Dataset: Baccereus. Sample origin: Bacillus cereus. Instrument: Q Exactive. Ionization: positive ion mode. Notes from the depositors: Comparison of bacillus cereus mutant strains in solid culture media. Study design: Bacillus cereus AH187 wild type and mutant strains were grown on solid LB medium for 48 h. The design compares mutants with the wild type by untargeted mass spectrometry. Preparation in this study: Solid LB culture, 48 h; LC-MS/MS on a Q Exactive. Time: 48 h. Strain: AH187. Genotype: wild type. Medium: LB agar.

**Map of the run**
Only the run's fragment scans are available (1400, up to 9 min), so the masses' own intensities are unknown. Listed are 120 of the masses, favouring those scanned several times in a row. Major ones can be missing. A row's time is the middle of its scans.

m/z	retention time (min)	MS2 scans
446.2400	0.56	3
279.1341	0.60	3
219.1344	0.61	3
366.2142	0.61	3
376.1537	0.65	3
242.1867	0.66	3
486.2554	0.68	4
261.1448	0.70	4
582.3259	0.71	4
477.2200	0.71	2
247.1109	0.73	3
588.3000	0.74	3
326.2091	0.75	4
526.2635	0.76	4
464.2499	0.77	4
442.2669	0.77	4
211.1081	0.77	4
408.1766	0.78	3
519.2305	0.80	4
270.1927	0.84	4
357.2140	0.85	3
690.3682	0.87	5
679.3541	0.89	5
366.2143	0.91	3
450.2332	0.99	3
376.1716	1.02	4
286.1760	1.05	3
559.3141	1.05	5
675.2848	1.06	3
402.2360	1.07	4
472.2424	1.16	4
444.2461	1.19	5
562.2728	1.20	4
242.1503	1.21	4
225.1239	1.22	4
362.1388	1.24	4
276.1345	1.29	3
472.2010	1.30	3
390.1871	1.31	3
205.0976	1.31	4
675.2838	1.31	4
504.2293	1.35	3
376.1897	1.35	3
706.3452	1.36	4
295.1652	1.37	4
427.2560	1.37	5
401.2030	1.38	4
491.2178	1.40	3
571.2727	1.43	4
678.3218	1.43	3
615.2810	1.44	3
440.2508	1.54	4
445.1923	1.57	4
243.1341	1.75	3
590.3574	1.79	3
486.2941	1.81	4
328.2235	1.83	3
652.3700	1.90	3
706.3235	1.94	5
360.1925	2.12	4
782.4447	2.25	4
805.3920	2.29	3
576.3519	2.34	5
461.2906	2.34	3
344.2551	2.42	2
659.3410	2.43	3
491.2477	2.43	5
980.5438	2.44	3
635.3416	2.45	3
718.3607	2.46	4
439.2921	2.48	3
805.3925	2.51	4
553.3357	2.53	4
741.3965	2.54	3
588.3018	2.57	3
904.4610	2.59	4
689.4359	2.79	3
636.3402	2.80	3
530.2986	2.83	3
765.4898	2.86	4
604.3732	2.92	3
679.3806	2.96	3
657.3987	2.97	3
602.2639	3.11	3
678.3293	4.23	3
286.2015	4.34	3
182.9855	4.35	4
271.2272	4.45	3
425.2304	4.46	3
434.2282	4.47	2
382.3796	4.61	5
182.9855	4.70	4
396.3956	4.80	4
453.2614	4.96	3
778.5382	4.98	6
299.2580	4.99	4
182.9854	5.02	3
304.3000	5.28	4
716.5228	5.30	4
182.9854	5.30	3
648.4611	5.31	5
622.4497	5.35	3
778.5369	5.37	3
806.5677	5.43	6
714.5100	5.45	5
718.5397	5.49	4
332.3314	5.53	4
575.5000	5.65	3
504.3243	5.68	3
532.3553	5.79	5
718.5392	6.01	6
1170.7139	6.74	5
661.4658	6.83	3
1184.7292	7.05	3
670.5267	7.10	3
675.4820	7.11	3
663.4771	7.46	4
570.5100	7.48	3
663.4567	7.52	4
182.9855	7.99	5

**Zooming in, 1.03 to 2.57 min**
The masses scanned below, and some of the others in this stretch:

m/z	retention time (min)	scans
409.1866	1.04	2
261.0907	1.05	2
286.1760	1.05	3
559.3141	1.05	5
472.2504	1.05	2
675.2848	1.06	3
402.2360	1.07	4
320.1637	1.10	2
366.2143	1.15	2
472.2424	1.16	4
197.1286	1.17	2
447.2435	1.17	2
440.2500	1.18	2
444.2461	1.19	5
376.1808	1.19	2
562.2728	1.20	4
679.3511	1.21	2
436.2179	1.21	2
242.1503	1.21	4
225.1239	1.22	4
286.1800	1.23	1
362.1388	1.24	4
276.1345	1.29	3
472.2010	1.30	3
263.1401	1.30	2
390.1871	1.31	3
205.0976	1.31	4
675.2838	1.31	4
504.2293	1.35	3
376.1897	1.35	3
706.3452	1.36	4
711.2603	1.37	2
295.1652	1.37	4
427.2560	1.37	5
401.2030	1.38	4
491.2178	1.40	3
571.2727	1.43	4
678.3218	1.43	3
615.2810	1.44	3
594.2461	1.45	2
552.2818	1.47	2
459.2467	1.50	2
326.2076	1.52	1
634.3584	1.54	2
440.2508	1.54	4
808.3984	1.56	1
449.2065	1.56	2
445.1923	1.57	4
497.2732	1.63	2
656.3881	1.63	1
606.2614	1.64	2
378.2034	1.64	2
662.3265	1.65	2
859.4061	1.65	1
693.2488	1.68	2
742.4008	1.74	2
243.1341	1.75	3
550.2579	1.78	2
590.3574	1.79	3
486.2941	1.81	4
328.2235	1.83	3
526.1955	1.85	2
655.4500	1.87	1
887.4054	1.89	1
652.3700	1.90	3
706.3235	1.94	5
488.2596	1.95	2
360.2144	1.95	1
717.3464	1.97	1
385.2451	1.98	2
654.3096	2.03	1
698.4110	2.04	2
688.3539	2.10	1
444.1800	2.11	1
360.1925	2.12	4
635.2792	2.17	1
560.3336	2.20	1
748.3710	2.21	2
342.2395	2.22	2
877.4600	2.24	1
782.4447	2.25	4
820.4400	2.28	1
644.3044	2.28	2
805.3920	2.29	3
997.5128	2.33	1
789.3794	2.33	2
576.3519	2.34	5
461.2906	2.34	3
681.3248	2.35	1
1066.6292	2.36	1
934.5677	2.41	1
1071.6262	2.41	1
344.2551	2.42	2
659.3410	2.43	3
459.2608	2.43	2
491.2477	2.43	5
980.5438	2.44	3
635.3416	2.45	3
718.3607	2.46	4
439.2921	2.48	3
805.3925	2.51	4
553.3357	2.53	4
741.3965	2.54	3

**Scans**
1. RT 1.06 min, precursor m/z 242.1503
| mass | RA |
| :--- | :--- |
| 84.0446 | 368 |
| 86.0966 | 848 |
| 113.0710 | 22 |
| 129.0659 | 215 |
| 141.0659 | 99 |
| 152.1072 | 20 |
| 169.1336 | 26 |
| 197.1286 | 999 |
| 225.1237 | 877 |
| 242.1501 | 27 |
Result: [M+H]+ of C11H19N3O3; a weak lead is CC(C)CC1NC(=O)C(CCC(N)=O)NC1=O or something close to it. Estimated probability 0.64.
Annotated peaks: 84.0446 C4H6NO+ (loss of C7H14N2O2) | 86.0966 C5H12N+ (loss of C6H8N2O3) | 129.0659 C5H9N2O2+ (loss of C6H11NO) | 141.0659 C6H9N2O2+ (loss of C5H11NO) | 197.1286 C10H17N2O2+ (loss of CH3NO) | 225.1237 C11H17N2O3+ (loss of NH3) | 242.1501 C11H20N3O3+ (precursor)

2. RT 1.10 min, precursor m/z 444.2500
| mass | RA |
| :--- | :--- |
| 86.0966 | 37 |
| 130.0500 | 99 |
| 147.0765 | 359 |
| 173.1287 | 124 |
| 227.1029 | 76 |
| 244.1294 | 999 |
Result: Tentative formulas, best first: C24H34N3O5+, score 0.82. The first would be C24H33N3O5 as [M+H]+. Assuming C24H34N3O5+: fragment formulas: 244.1294 C10H18N3O4+, 227.1029 C10H15N2O4+, 173.1287 C8H17N2O2+, 147.0765 C5H11N2O3+, 130.0500 C5H8NO3+.

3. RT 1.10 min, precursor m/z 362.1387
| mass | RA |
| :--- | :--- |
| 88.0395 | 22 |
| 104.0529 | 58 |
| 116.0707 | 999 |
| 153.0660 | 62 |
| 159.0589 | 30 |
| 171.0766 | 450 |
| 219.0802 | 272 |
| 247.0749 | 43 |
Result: [M+H]+ of C14H23N3O6S; a weak lead is Asp-Met-Pro, CSCCC(NC(=O)C(N)CC(=O)O)C(=O)N1CCCC1C(=O)O or something close to it. Estimated probability 0.53.
Annotated peaks: 104.0529 C4H10NS+ | 116.0707 C5H10NO2+ | 153.0660 C7H9N2O2+ | 171.0766 C7H11N2O3+ (loss of C7H13NO3S) | 219.0802 C8H15N2O3S+ (loss of C6H9NO3) | 247.0749 C9H15N2O4S+ (loss of C5H9NO2)
Structure candidates for C14H23N3O6S [M+H]+, most likely first: Asp-Met-Pro, CSCCC(NC(=O)C(N)CC(=O)O)C(=O)N1CCCC1C(=O)O (41%) | Met-Asp-Pro, CSCCC(N)C(=O)NC(CC(=O)O)C(=O)N1CCCC1C(=O)O (4%) | something else (55%)

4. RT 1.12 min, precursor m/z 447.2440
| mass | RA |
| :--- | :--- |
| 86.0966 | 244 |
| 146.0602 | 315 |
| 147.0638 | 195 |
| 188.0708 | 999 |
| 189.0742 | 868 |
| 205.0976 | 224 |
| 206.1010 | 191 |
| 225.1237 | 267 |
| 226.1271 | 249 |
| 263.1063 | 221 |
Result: Ion C22H32N5O5+, likely [M+H]+ of C22H31N5O5; structure open. What was isolated is the M+1 isotope of that ion. Estimated probability 0.72.

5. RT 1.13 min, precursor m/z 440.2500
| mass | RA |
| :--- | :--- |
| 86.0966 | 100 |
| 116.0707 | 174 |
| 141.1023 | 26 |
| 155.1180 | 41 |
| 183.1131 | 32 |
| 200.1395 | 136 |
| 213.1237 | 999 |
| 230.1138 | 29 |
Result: Ion C20H34N5O6+, likely [M+H]+ of C20H33N5O6; structure open. Estimated probability 0.83.
Annotated peaks: 86.0966 C5H12N+ | 116.0707 C5H10NO2+ | 155.1180 C8H15N2O+ | 200.1395 C9H18N3O2+ | 213.1237 C10H17N2O3+
Structure candidates for C20H33N5O6 [M+H]+, most likely first: CCC(C)C(NC(=O)C(N)CC(N)=O)C(=O)N1CCCC1C(=O)N1CCCC1C(=O)O (in silico) (13%) | something else (87%)

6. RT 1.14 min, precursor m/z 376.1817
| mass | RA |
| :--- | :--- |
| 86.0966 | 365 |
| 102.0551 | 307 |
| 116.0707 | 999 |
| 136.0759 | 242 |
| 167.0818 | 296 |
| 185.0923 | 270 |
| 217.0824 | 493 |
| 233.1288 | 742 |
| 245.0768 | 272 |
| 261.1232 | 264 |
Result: Low-mass fragments fit 167.0818 C8H11N2O2+, 136.0759 C8H10NO+, 116.0707 C5H10NO2+, 102.0551 C4H8NO2+, 86.0966 C5H12N+. Possible markers: 136.0759 (tyrosine immonium), 86.0966 (leucine or isoleucine immonium).

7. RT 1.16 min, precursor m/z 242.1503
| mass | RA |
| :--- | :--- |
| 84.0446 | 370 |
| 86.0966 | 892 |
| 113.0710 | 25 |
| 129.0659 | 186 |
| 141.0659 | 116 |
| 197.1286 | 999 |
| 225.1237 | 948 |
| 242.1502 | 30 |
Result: [M+H]+ of C11H19N3O3; a weak lead is CC(C)CC1NC(=O)C(CCC(N)=O)NC1=O or something close to it. Estimated probability 0.64.
Annotated peaks: 84.0446 C4H6NO+ (loss of C7H14N2O2) | 86.0966 C5H12N+ (loss of C6H8N2O3) | 129.0659 C5H9N2O2+ (loss of C6H11NO) | 141.0659 C6H9N2O2+ (loss of C5H11NO) | 197.1286 C10H17N2O2+ (loss of CH3NO) | 225.1237 C11H17N2O3+ (loss of NH3) | 242.1502 C11H20N3O3+ (precursor)

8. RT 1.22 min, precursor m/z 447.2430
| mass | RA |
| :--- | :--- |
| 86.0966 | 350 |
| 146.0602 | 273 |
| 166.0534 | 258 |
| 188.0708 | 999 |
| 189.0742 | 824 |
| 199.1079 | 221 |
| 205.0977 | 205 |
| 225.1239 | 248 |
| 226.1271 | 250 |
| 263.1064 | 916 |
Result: Low-mass fragments fit 86.0966 C5H12N+. Possible markers: 86.0966 (leucine or isoleucine immonium).

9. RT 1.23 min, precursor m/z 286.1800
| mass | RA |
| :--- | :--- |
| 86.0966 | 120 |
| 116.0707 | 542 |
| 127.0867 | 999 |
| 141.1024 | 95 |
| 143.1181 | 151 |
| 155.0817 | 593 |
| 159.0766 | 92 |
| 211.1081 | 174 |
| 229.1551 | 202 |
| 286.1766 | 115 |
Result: Low-mass fragments fit 116.0707 C5H10NO2+, 86.0966 C5H12N+.

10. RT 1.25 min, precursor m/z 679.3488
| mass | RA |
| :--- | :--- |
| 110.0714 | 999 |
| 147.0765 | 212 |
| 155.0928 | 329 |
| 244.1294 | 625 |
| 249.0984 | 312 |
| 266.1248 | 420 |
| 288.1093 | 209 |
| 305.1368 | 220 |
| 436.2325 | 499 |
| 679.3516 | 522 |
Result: Low-mass fragments fit 155.0928 C6H11N4O+, 147.0765 C5H11N2O3+, 110.0714 C5H8N3+. Possible markers: 110.0714 (histidine immonium).

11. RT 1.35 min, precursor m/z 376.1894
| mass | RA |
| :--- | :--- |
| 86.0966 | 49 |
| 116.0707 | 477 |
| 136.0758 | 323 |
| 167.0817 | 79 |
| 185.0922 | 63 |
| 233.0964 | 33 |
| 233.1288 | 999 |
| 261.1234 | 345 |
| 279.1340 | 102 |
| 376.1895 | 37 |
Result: Likely Pro-Tyr-Pro, O=C(NC(Cc1ccc(O)cc1)C(=O)N1CCCC1C(=O)O)C1CCCN1 or a close isomer (C19H25N3O5, [M+H]+). Estimated probability 0.72.
Annotated peaks: 86.0966 C5H12N+ | 116.0707 C5H10NO2+ | 136.0758 C8H10NO+ | 167.0817 C8H11N2O2+ | 185.0922 C8H13N2O3+ (loss of C11H13NO2) | 233.1288 C13H17N2O2+ (loss of C6H9NO3) | 261.1234 C14H17N2O3+ (loss of C5H9NO2) | 279.1340 C14H19N2O4+ (loss of C5H7NO) | 376.1895 C19H26N3O5+ (precursor)

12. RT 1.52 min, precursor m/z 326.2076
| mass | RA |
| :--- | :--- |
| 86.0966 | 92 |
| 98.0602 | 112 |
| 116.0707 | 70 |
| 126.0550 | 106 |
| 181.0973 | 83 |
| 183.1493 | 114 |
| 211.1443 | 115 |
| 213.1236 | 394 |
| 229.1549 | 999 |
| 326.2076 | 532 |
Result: Ion C16H28N3O4+, likely [M+H]+ of C16H27N3O4; structure open. Estimated probability 0.95.
Annotated peaks: 86.0966 C5H12N+ | 98.0602 C5H8NO+ | 116.0707 C5H10NO2+ | 126.0550 C6H8NO2+ | 181.0973 C9H13N2O2+ (loss of C7H15NO2) | 183.1493 C10H19N2O+ (loss of C6H9NO3) | 211.1443 C11H19N2O2+ (loss of C5H9NO2) | 213.1236 C10H17N2O3+ (loss of C6H11NO) | 229.1549 C11H21N2O3+ (loss of C5H7NO) | 326.2076 C16H28N3O4+ (precursor)
Structure candidates for C16H27N3O4 [M+H]+, most likely first: Pro-Ile-Pro, CCC(C)C(NC(=O)C1CCCN1)C(=O)N1CCCC1C(=O)O (20%) | Pro-Pro-Ile, CCC(C)C(NC(=O)C1CCCN1C(=O)C1CCCN1)C(=O)O (11%) | Pro-Leu-Pro, CC(C)CC(NC(=O)C1CCCN1)C(=O)N1CCCC1C(=O)O (8%) | Pro-Pro-Leu, CC(C)CC(NC(=O)C1CCCN1C(=O)C1CCCN1)C(=O)O (5%) | something else (56%)

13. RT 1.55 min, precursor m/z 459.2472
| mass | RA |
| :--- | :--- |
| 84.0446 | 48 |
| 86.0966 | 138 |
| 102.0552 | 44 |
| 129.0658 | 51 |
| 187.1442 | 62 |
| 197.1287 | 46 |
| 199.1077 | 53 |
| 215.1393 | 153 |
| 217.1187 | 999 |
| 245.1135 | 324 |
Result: Low-mass fragments fit 129.0658 C5H9N2O2+, 86.0966 C5H12N+.

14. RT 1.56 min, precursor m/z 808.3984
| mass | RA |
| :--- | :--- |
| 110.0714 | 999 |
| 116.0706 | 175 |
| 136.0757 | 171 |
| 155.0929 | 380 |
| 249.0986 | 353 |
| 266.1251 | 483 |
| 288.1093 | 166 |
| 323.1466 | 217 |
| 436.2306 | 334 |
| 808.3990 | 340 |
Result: Low-mass fragments fit 155.0929 C6H11N4O+, 136.0757 C8H10NO+, 116.0706 C5H10NO2+, 110.0714 C5H8N3+. Possible markers: 136.0757 (tyrosine immonium), 110.0714 (histidine immonium).

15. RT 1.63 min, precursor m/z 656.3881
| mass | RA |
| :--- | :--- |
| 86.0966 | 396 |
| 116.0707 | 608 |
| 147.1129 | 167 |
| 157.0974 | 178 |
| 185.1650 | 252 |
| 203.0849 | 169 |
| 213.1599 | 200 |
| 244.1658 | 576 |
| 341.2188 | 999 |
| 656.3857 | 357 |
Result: Low-mass fragments fit 157.0974 C7H13N2O2+, 147.1129 C6H15N2O2+, 116.0707 C5H10NO2+, 86.0966 C5H12N+. Possible markers: 86.0966 (leucine or isoleucine immonium). Tentative formulas, best first: C31H54N5O10+, score 0.28.

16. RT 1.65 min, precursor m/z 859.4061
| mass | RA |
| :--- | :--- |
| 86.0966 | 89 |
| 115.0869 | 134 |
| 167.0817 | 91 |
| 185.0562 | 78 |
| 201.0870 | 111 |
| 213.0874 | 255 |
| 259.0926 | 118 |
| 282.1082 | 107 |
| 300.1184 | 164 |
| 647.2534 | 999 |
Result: Low-mass fragments fit 167.0817 C8H11N2O2+, 115.0869 C5H11N2O+, 86.0966 C5H12N+.

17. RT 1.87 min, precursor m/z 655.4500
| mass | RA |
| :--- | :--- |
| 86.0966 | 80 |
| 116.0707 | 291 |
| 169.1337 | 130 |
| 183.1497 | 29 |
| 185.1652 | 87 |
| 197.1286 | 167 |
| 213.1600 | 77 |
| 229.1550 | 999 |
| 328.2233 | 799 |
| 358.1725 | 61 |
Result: Low-mass fragments fit 169.1337 C9H17N2O+, 116.0707 C5H10NO2+, 86.0966 C5H12N+.

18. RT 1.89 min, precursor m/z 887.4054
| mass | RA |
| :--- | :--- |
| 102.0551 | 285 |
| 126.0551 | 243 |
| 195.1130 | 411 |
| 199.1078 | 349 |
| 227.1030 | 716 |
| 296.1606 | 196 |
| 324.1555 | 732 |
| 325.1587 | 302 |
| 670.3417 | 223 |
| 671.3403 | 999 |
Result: Low-mass fragments fit 126.0551 C6H8NO2+, 102.0551 C4H8NO2+.

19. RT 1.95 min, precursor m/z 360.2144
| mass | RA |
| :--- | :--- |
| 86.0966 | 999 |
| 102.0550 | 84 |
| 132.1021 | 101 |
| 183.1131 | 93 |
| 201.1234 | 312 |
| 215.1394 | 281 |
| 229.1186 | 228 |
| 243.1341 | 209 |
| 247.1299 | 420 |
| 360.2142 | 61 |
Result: Ion formula probably C16H30N3O6+. Estimated probability 0.71.
Annotated peaks: 86.0966 C5H12N+ | 102.0550 C4H8NO2+ | 132.1021 C6H14NO2+ | 183.1131 C9H15N2O2+ (loss of C7H15NO4) | 201.1234 C9H17N2O3+ (loss of C7H13NO3) | 215.1394 C10H19N2O3+ (loss of C6H11NO3) | 229.1186 C10H17N2O4+ (loss of C6H13NO2) | 243.1341 C11H19N2O4+ (loss of C5H11NO2) | 247.1299 C10H19N2O5+ (loss of C6H11NO) | 360.2142 C16H30N3O6+ (precursor)

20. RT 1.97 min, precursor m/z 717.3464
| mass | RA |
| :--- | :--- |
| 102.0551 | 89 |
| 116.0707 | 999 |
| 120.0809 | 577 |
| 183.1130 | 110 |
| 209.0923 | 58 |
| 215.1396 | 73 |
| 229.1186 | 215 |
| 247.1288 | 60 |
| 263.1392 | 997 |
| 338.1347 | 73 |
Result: Low-mass fragments fit 120.0809 C8H10N+, 116.0707 C5H10NO2+, 102.0551 C4H8NO2+. Possible markers: 120.0809 (phenylalanine immonium).

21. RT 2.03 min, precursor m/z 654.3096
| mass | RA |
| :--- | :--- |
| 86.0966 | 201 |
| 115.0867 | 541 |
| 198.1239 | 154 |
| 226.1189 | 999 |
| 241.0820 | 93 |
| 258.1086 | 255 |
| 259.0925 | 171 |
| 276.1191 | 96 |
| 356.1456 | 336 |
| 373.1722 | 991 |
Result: Ion C28H44N7O11+, likely [M+H]+ of C28H43N7O11; structure open. Estimated probability 0.84.
Annotated peaks: 86.0966 C5H12N+ | 115.0867 C5H11N2O+ | 198.1239 C9H16N3O2+ | 226.1189 C10H16N3O3+ | 241.0820 C10H13N2O5+ | 258.1086 C10H16N3O5+ | 259.0925 C10H15N2O6+ | 276.1191 C10H18N3O6+

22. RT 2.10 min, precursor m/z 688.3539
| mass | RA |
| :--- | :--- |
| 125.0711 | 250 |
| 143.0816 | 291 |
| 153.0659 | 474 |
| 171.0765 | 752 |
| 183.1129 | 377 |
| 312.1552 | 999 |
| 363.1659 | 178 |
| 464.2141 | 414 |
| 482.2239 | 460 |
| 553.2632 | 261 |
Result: Low-mass fragments fit 171.0765 C7H11N2O3+, 153.0659 C7H9N2O2+, 143.0816 C6H11N2O2+, 125.0711 C6H9N2O+.

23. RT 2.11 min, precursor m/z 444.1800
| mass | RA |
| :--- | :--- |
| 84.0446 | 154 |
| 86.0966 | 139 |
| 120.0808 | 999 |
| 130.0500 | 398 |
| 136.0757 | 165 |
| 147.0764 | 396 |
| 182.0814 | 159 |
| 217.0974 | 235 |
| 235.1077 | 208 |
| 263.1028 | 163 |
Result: Low-mass fragments fit 147.0764 C5H11N2O3+, 136.0757 C8H10NO+, 130.0500 C5H8NO3+, 120.0808 C8H10N+, 86.0966 C5H12N+, 84.0446 C4H6NO+. Possible markers: 136.0757 (tyrosine immonium), 120.0808 (phenylalanine immonium), 84.0446 (glutamate or glutamine fragment). Tentative formulas, best first: C19H30N3O7S+, score 0.22.

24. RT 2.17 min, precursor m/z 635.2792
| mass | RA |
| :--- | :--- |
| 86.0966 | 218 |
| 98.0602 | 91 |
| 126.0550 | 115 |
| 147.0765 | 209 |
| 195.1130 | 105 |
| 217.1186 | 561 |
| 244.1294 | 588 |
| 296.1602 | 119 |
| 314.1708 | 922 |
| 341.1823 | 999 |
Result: Low-mass fragments fit 147.0765 C5H11N2O3+, 126.0550 C6H8NO2+, 98.0602 C5H8NO+, 86.0966 C5H12N+. Possible markers: 86.0966 (leucine or isoleucine immonium). Tentative formulas, best first: C26H43N4O14+, score 0.16.

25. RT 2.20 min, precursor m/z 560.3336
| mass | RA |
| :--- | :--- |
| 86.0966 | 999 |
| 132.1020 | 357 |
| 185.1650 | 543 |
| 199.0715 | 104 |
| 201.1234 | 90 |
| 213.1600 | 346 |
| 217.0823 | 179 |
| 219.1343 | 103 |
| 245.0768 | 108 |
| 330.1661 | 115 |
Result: Low-mass fragments fit 132.1020 C6H14NO2+, 86.0966 C5H12N+. Possible markers: 86.0966 (leucine or isoleucine immonium). Tentative formulas, best first: C30H46N3O7+, score 0.47.

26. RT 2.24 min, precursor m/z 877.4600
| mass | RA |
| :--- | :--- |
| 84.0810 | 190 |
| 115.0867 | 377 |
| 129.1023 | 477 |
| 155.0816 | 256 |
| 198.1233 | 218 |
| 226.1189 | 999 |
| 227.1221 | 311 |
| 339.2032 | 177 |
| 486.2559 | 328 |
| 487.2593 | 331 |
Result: Low-mass fragments fit 155.0816 C7H11N2O2+, 129.1023 C6H13N2O+, 115.0867 C5H11N2O+, 84.0810 C5H10N+. Possible markers: 84.0810 (lysine or pipecolate immonium).

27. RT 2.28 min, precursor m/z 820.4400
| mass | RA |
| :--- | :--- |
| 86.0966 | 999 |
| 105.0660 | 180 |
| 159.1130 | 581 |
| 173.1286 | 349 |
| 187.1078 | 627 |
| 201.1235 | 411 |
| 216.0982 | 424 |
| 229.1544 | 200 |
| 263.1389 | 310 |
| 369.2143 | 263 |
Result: Low-mass fragments fit 173.1286 C8H17N2O2+, 159.1130 C7H15N2O2+, 105.0660 C3H9N2O2+, 86.0966 C5H12N+. Possible markers: 86.0966 (leucine or isoleucine immonium).

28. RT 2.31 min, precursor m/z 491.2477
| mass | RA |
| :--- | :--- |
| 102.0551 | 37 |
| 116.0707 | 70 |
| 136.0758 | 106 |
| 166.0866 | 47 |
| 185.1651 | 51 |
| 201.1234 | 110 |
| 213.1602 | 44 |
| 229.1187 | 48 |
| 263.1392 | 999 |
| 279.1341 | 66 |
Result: Low-mass fragments fit 136.0758 C8H10NO+, 116.0707 C5H10NO2+.

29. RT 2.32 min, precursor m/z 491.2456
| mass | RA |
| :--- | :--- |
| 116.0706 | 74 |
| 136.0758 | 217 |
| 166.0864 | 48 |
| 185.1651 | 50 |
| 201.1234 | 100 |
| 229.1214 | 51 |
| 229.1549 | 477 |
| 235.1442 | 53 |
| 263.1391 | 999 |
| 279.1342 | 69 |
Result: Low-mass fragments fit 136.0758 C8H10NO+, 116.0706 C5H10NO2+. Possible markers: 136.0758 (tyrosine immonium).

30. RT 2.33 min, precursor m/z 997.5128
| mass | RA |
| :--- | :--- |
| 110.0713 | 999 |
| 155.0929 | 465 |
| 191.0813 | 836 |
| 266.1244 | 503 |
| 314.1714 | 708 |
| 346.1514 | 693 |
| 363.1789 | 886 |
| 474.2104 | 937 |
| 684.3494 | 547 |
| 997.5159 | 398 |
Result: Ion C46H69N12O13+, likely [M+H]+ of C46H68N12O13; structure open. Estimated probability 0.72.
Annotated peaks: 110.0713 C5H8N3+ | 155.0929 C6H11N4O+ | 191.0813 C10H11N2O2+ | 997.5159 C46H69N12O13+ (precursor)

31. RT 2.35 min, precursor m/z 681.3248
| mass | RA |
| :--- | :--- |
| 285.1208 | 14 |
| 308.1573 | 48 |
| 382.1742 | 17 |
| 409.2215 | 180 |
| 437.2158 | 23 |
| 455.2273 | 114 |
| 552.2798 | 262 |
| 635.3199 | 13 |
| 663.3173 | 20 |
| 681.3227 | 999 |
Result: [M+Na]+ of C32H46N6O9; a weak lead is CC(NC(=O)C(N)C(C)C)C(=O)N1CCCC1C(=O)NC(Cc1ccccc1)C(=O)N1CCCC1C(=O)NC(CCC(=O)O)C(=O)O or something close to it. Estimated probability 0.51.
Annotated peaks: 382.1742 C19H25N3NaO4+ | 552.2798 C27H39N5NaO6+ (loss of C5H7NO3) | 681.3227 C32H46N6NaO9+ (precursor)
Structure candidates for C32H46N6O9 [M+Na]+, most likely first: CC(NC(=O)C(N)C(C)C)C(=O)N1CCCC1C(=O)NC(Cc1ccccc1)C(=O)N1CCCC1C(=O)NC(CCC(=O)O)C(=O)O (35%) | something else (65%)

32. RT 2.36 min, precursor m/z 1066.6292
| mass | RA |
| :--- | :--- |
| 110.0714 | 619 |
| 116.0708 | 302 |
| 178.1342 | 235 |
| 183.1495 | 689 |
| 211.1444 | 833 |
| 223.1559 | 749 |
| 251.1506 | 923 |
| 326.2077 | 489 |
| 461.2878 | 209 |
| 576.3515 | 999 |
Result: Low-mass fragments fit 116.0708 C5H10NO2+, 110.0714 C5H8N3+. Possible markers: 110.0714 (histidine immonium).

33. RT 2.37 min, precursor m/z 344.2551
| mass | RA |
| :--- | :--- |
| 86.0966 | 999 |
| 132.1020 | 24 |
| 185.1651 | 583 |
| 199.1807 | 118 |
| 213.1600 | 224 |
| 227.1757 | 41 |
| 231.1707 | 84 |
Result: [M+H]+ of C17H33N3O4; a weak lead is Val-Leu-Ile, CCC(C)C(NC(=O)C(CC(C)C)NC(=O)C(N)C(C)C)C(=O)O or something close to it. Estimated probability 0.51.
Annotated peaks: 86.0966 C5H12N+ | 185.1651 C10H21N2O+ (loss of C7H13NO3) | 199.1807 C11H23N2O+ (loss of C6H11NO3) | 213.1600 C11H21N2O2+ (loss of C6H13NO2) | 227.1757 C12H23N2O2+ (loss of C5H11NO2) | 231.1707 C11H23N2O3+ (loss of C6H11NO)

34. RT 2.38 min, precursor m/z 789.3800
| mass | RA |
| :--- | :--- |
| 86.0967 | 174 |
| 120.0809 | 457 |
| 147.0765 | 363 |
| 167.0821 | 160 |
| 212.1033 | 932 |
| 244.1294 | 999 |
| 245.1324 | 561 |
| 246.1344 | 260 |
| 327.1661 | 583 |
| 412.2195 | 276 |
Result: Ion C36H53N8O12+, likely [M+H]+ of C36H52N8O12; structure open. A better scan would help confirm this. Estimated probability 0.87.
Annotated peaks: 86.0967 C5H12N+ | 120.0809 C8H10N+ | 147.0765 C5H11N2O3+ | 167.0821 C8H11N2O2+ | 212.1033 C9H14N3O3+ | 244.1294 C10H18N3O4+

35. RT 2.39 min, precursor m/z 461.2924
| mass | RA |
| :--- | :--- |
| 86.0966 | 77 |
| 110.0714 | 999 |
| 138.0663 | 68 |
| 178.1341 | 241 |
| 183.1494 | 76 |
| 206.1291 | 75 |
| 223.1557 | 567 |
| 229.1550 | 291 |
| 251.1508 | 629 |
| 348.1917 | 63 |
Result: Low-mass fragments fit 138.0663 C6H8N3O+, 110.0714 C5H8N3+, 86.0966 C5H12N+. Possible markers: 110.0714 (histidine immonium). Tentative formulas, best first: C28H37N4O2+, score 0.23.

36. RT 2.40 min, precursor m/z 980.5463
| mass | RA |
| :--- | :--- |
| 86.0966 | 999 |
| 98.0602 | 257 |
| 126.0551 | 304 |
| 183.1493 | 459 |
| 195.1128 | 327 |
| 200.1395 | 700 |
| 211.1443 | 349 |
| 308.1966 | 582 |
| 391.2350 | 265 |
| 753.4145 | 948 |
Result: Low-mass fragments fit 126.0551 C6H8NO2+, 98.0602 C5H8NO+, 86.0966 C5H12N+. Possible markers: 86.0966 (leucine or isoleucine immonium).

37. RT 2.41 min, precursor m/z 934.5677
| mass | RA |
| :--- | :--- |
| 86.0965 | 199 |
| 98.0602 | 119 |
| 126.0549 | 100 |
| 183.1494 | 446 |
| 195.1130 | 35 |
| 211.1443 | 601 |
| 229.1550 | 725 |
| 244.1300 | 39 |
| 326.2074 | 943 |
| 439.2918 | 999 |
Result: Low-mass fragments fit 126.0549 C6H8NO2+, 98.0602 C5H8NO+, 86.0965 C5H12N+. Possible markers: 86.0965 (leucine or isoleucine immonium).

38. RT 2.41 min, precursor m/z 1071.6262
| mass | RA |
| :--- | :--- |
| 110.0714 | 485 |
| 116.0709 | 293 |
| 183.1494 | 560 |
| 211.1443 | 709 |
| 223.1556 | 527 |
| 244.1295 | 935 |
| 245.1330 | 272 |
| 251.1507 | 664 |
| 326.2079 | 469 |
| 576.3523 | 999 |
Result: Low-mass fragments fit 116.0709 C5H10NO2+, 110.0714 C5H8N3+. Possible markers: 110.0714 (histidine immonium).

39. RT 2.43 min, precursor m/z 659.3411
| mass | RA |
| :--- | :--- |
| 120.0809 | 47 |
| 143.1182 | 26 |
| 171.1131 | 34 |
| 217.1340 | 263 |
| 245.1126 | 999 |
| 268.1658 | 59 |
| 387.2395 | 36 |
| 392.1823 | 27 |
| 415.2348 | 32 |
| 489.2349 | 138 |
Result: Elutes with scan 31, and the two masses fit one molecule, C32H46N6O9, as [M+Na]+ there and [M+H]+ here. Likely CC(NC(=O)C(N)C(C)C)C(=O)N1CCCC1C(=O)NC(Cc1ccccc1)C(=O)N1CCCC1C(=O)NC(CCC(=O)O)C(=O)O or a close isomer (C32H46N6O9, [M+H]+). Estimated probability 0.79. Likely class: Carboxylic acids and derivatives.
Annotated peaks: 120.0809 C8H10N+ | 217.1340 C13H17N2O+ | 245.1126 C10H17N2O5+ | 268.1658 C13H22N3O3+ | 489.2349 C24H33N4O7+ (loss of C8H14N2O2)

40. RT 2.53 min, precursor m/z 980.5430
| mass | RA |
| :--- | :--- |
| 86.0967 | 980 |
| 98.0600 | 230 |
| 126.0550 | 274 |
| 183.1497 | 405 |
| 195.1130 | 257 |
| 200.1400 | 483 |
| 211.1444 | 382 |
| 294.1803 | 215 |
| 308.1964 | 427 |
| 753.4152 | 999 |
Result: Low-mass fragments fit 126.0550 C6H8NO2+, 98.0600 C5H8NO+, 86.0967 C5H12N+. Possible markers: 86.0967 (leucine or isoleucine immonium).

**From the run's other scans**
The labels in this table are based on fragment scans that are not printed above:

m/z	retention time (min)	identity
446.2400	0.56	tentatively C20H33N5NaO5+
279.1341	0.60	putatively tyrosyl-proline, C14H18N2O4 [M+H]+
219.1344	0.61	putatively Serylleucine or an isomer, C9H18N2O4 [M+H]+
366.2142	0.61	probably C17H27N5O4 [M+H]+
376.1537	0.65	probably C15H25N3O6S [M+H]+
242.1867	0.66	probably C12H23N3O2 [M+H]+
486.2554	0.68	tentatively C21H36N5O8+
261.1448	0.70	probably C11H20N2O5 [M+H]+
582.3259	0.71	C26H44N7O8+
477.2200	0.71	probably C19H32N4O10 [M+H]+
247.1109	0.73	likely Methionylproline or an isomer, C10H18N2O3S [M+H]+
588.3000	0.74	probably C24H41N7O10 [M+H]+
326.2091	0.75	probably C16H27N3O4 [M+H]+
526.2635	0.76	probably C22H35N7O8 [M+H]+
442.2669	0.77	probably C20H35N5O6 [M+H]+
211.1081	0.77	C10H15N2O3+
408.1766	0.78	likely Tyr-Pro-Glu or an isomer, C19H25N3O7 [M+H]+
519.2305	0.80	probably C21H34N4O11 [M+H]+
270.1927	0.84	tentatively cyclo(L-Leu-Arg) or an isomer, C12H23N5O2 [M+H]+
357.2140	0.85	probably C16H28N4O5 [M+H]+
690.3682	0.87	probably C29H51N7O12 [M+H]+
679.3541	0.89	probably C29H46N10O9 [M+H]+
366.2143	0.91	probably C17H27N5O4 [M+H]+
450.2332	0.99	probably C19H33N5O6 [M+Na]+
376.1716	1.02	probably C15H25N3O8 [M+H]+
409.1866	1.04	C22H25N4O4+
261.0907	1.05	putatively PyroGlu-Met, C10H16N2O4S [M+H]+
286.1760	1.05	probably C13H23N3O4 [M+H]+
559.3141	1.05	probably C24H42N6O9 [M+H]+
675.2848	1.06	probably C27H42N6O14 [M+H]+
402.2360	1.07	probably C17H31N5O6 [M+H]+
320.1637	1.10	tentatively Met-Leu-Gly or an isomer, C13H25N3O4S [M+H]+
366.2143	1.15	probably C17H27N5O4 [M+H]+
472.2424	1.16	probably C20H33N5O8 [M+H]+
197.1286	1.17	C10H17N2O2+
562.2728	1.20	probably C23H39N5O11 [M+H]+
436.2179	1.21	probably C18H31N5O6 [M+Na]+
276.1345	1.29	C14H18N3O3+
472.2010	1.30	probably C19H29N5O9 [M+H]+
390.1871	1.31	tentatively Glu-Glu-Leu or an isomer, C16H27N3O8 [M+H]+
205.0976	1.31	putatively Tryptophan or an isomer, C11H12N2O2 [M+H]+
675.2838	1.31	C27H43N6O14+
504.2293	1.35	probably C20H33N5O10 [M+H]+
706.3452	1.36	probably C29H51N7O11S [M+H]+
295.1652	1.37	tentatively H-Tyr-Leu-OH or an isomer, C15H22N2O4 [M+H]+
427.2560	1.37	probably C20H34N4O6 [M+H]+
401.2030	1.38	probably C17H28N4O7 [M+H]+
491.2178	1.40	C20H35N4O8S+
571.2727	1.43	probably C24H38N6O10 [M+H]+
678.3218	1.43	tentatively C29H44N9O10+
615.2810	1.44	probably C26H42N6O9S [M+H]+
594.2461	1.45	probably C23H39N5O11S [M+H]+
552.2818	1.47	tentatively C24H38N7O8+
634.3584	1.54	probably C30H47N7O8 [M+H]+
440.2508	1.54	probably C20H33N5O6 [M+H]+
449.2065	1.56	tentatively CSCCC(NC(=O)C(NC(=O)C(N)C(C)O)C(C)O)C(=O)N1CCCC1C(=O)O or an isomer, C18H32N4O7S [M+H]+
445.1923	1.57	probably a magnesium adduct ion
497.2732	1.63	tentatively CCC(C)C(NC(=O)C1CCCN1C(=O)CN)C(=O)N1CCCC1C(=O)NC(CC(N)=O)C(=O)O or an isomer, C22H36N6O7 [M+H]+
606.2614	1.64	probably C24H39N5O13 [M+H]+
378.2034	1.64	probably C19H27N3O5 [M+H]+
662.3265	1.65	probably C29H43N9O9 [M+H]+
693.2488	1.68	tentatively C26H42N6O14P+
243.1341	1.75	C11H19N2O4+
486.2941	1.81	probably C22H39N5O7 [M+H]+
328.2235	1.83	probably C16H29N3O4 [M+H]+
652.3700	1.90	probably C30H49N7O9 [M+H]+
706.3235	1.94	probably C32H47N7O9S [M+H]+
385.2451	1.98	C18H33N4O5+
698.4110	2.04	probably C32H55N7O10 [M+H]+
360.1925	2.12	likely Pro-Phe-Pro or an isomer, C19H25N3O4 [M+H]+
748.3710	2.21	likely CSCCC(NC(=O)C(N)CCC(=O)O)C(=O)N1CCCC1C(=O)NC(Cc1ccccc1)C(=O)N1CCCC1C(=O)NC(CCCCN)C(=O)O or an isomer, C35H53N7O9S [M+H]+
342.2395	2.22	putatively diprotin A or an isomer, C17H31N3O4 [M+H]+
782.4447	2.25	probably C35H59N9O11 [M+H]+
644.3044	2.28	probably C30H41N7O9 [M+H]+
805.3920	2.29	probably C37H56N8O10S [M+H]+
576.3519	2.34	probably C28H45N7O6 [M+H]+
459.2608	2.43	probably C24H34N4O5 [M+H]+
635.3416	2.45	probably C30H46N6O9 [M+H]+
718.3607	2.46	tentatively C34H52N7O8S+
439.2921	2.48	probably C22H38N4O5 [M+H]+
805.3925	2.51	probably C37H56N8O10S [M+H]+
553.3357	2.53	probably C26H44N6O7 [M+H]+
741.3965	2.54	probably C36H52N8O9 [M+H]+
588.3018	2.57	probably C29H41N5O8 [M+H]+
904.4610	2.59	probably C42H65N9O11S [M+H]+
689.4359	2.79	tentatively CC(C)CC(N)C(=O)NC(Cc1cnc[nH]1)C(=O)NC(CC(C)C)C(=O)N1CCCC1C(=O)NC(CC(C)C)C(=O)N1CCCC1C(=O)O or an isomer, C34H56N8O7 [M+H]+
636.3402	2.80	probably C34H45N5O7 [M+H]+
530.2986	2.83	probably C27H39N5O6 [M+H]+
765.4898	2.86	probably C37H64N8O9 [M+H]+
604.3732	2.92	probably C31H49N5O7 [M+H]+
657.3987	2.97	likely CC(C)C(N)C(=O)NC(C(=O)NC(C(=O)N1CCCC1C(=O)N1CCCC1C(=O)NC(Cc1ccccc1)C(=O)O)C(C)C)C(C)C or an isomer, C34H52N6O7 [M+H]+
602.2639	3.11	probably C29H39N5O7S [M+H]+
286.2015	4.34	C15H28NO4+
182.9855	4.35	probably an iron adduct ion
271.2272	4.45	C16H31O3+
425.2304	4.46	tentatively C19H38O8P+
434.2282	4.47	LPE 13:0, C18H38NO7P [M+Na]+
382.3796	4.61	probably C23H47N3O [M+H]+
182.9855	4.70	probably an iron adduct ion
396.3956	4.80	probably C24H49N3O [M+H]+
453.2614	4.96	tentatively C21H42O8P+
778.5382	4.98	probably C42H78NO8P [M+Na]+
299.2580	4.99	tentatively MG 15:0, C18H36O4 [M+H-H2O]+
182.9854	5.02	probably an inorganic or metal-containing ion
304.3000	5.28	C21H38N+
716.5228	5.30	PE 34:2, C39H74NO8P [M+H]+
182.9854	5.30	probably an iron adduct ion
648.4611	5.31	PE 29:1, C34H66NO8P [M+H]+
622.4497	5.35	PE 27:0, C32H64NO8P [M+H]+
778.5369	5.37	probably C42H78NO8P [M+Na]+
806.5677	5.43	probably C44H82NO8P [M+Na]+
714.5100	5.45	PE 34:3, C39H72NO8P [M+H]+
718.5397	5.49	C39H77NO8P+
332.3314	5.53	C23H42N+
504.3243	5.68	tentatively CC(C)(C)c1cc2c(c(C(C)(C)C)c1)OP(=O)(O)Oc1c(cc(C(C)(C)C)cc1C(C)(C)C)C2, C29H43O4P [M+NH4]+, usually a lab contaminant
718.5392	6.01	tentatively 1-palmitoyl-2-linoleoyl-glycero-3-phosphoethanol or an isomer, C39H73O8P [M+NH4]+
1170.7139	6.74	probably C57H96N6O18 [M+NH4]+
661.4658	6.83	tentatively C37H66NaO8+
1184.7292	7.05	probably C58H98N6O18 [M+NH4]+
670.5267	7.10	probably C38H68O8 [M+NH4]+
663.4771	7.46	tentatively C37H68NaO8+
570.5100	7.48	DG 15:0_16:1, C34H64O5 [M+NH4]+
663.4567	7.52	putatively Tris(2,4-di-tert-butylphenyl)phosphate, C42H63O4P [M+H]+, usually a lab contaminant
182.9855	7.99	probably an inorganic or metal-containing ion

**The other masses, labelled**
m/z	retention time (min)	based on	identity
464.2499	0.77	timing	probably [M+Na]+ of the molecule that gives 442.2669 (C20H35N5O6)
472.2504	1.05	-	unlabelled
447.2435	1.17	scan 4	perhaps an isotope peak of C22H32N5O5+
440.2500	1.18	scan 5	probably C20H33N5O6 [M+H]+
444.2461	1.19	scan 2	unlabelled
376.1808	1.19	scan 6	unlabelled
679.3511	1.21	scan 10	unlabelled
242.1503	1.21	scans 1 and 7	tentatively CC(C)CC1NC(=O)C(CCC(N)=O)NC1=O or an isomer, C11H19N3O3 [M+H]+
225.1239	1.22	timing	probably [M+H-NH3]+ of the molecule that gives 242.1503 (tentatively CC(C)CC1NC(=O)C(CCC(N)=O)NC1=O or an isomer)
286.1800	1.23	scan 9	unlabelled
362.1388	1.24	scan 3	tentatively Asp-Met-Pro or an isomer, C14H23N3O6S [M+H]+
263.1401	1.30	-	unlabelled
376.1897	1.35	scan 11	likely Pro-Tyr-Pro or an isomer, C19H25N3O5 [M+H]+
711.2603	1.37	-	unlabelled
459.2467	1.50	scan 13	unlabelled
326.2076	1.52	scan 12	probably C16H27N3O4 [M+H]+
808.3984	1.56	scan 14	unlabelled
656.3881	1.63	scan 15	unlabelled
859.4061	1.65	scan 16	unlabelled
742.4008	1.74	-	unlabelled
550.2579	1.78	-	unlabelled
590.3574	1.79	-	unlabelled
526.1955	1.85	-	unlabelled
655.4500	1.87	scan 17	unlabelled
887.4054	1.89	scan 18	unlabelled
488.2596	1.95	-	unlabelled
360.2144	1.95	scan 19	tentatively C16H30N3O6+
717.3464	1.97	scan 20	unlabelled
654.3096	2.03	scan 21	probably C28H43N7O11 [M+H]+
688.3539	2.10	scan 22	unlabelled
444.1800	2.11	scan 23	unlabelled
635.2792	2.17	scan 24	unlabelled
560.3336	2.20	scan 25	unlabelled
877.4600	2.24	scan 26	unlabelled
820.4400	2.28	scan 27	unlabelled
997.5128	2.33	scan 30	probably C46H68N12O13 [M+H]+
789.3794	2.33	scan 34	probably C36H52N8O12 [M+H]+
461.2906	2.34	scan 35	unlabelled
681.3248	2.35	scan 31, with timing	probably [M+Na]+ of the molecule that gives 659.3410 (C32H46N6O9)
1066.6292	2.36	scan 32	unlabelled
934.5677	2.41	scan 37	unlabelled
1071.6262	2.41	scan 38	unlabelled
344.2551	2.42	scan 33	tentatively Val-Leu-Ile or an isomer, C17H33N3O4 [M+H]+
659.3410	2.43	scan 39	likely CC(NC(=O)C(N)C(C)C)C(=O)N1CCCC1C(=O)NC(Cc1ccccc1)C(=O)N1CCCC1C(=O)NC(CCC(=O)O)C(=O)O or an isomer, C32H46N6O9 [M+H]+
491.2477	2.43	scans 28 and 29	unlabelled
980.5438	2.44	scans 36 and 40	unlabelled
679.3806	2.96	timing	probably [M+Na]+ of the molecule that gives 657.3987 (C34H52N6O7)
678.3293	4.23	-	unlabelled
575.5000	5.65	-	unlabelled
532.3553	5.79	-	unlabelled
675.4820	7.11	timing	probably [M+Na]+ of the molecule that gives 670.5267 (C38H68O8)

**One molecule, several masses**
- At 0.77 min, 2 masses probably come from one molecule, C20H35N5O6: 442.2669 [M+H]+ and 464.2499 [M+Na]+.
- At 1.21 min, 2 masses probably come from one molecule, tentatively CC(C)CC1NC(=O)C(CCC(N)=O)NC1=O or an isomer (C11H19N3O3): 242.1503 [M+H]+ and 225.1239 [M+H-NH3]+.
- At 2.43 min, 2 masses probably come from one molecule, likely CC(NC(=O)C(N)C(C)C)C(=O)N1CCCC1C(=O)NC(Cc1ccccc1)C(=O)N1CCCC1C(=O)NC(CCC(=O)O)C(=O)O or an isomer (C32H46N6O9): 659.3410 [M+H]+ and 681.3248 [M+Na]+.
- At 2.97 min, 2 masses probably come from one molecule, likely CC(C)C(N)C(=O)NC(C(=O)NC(C(=O)N1CCCC1C(=O)N1CCCC1C(=O)NC(Cc1ccccc1)C(=O)O)C(C)C)C(C)C or an isomer (C34H52N6O7): 657.3987 [M+H]+ and 679.3806 [M+Na]+.
- At 7.10 min, 2 masses probably come from one molecule, C38H68O8: 670.5267 [M+NH4]+ and 675.4820 [M+Na]+.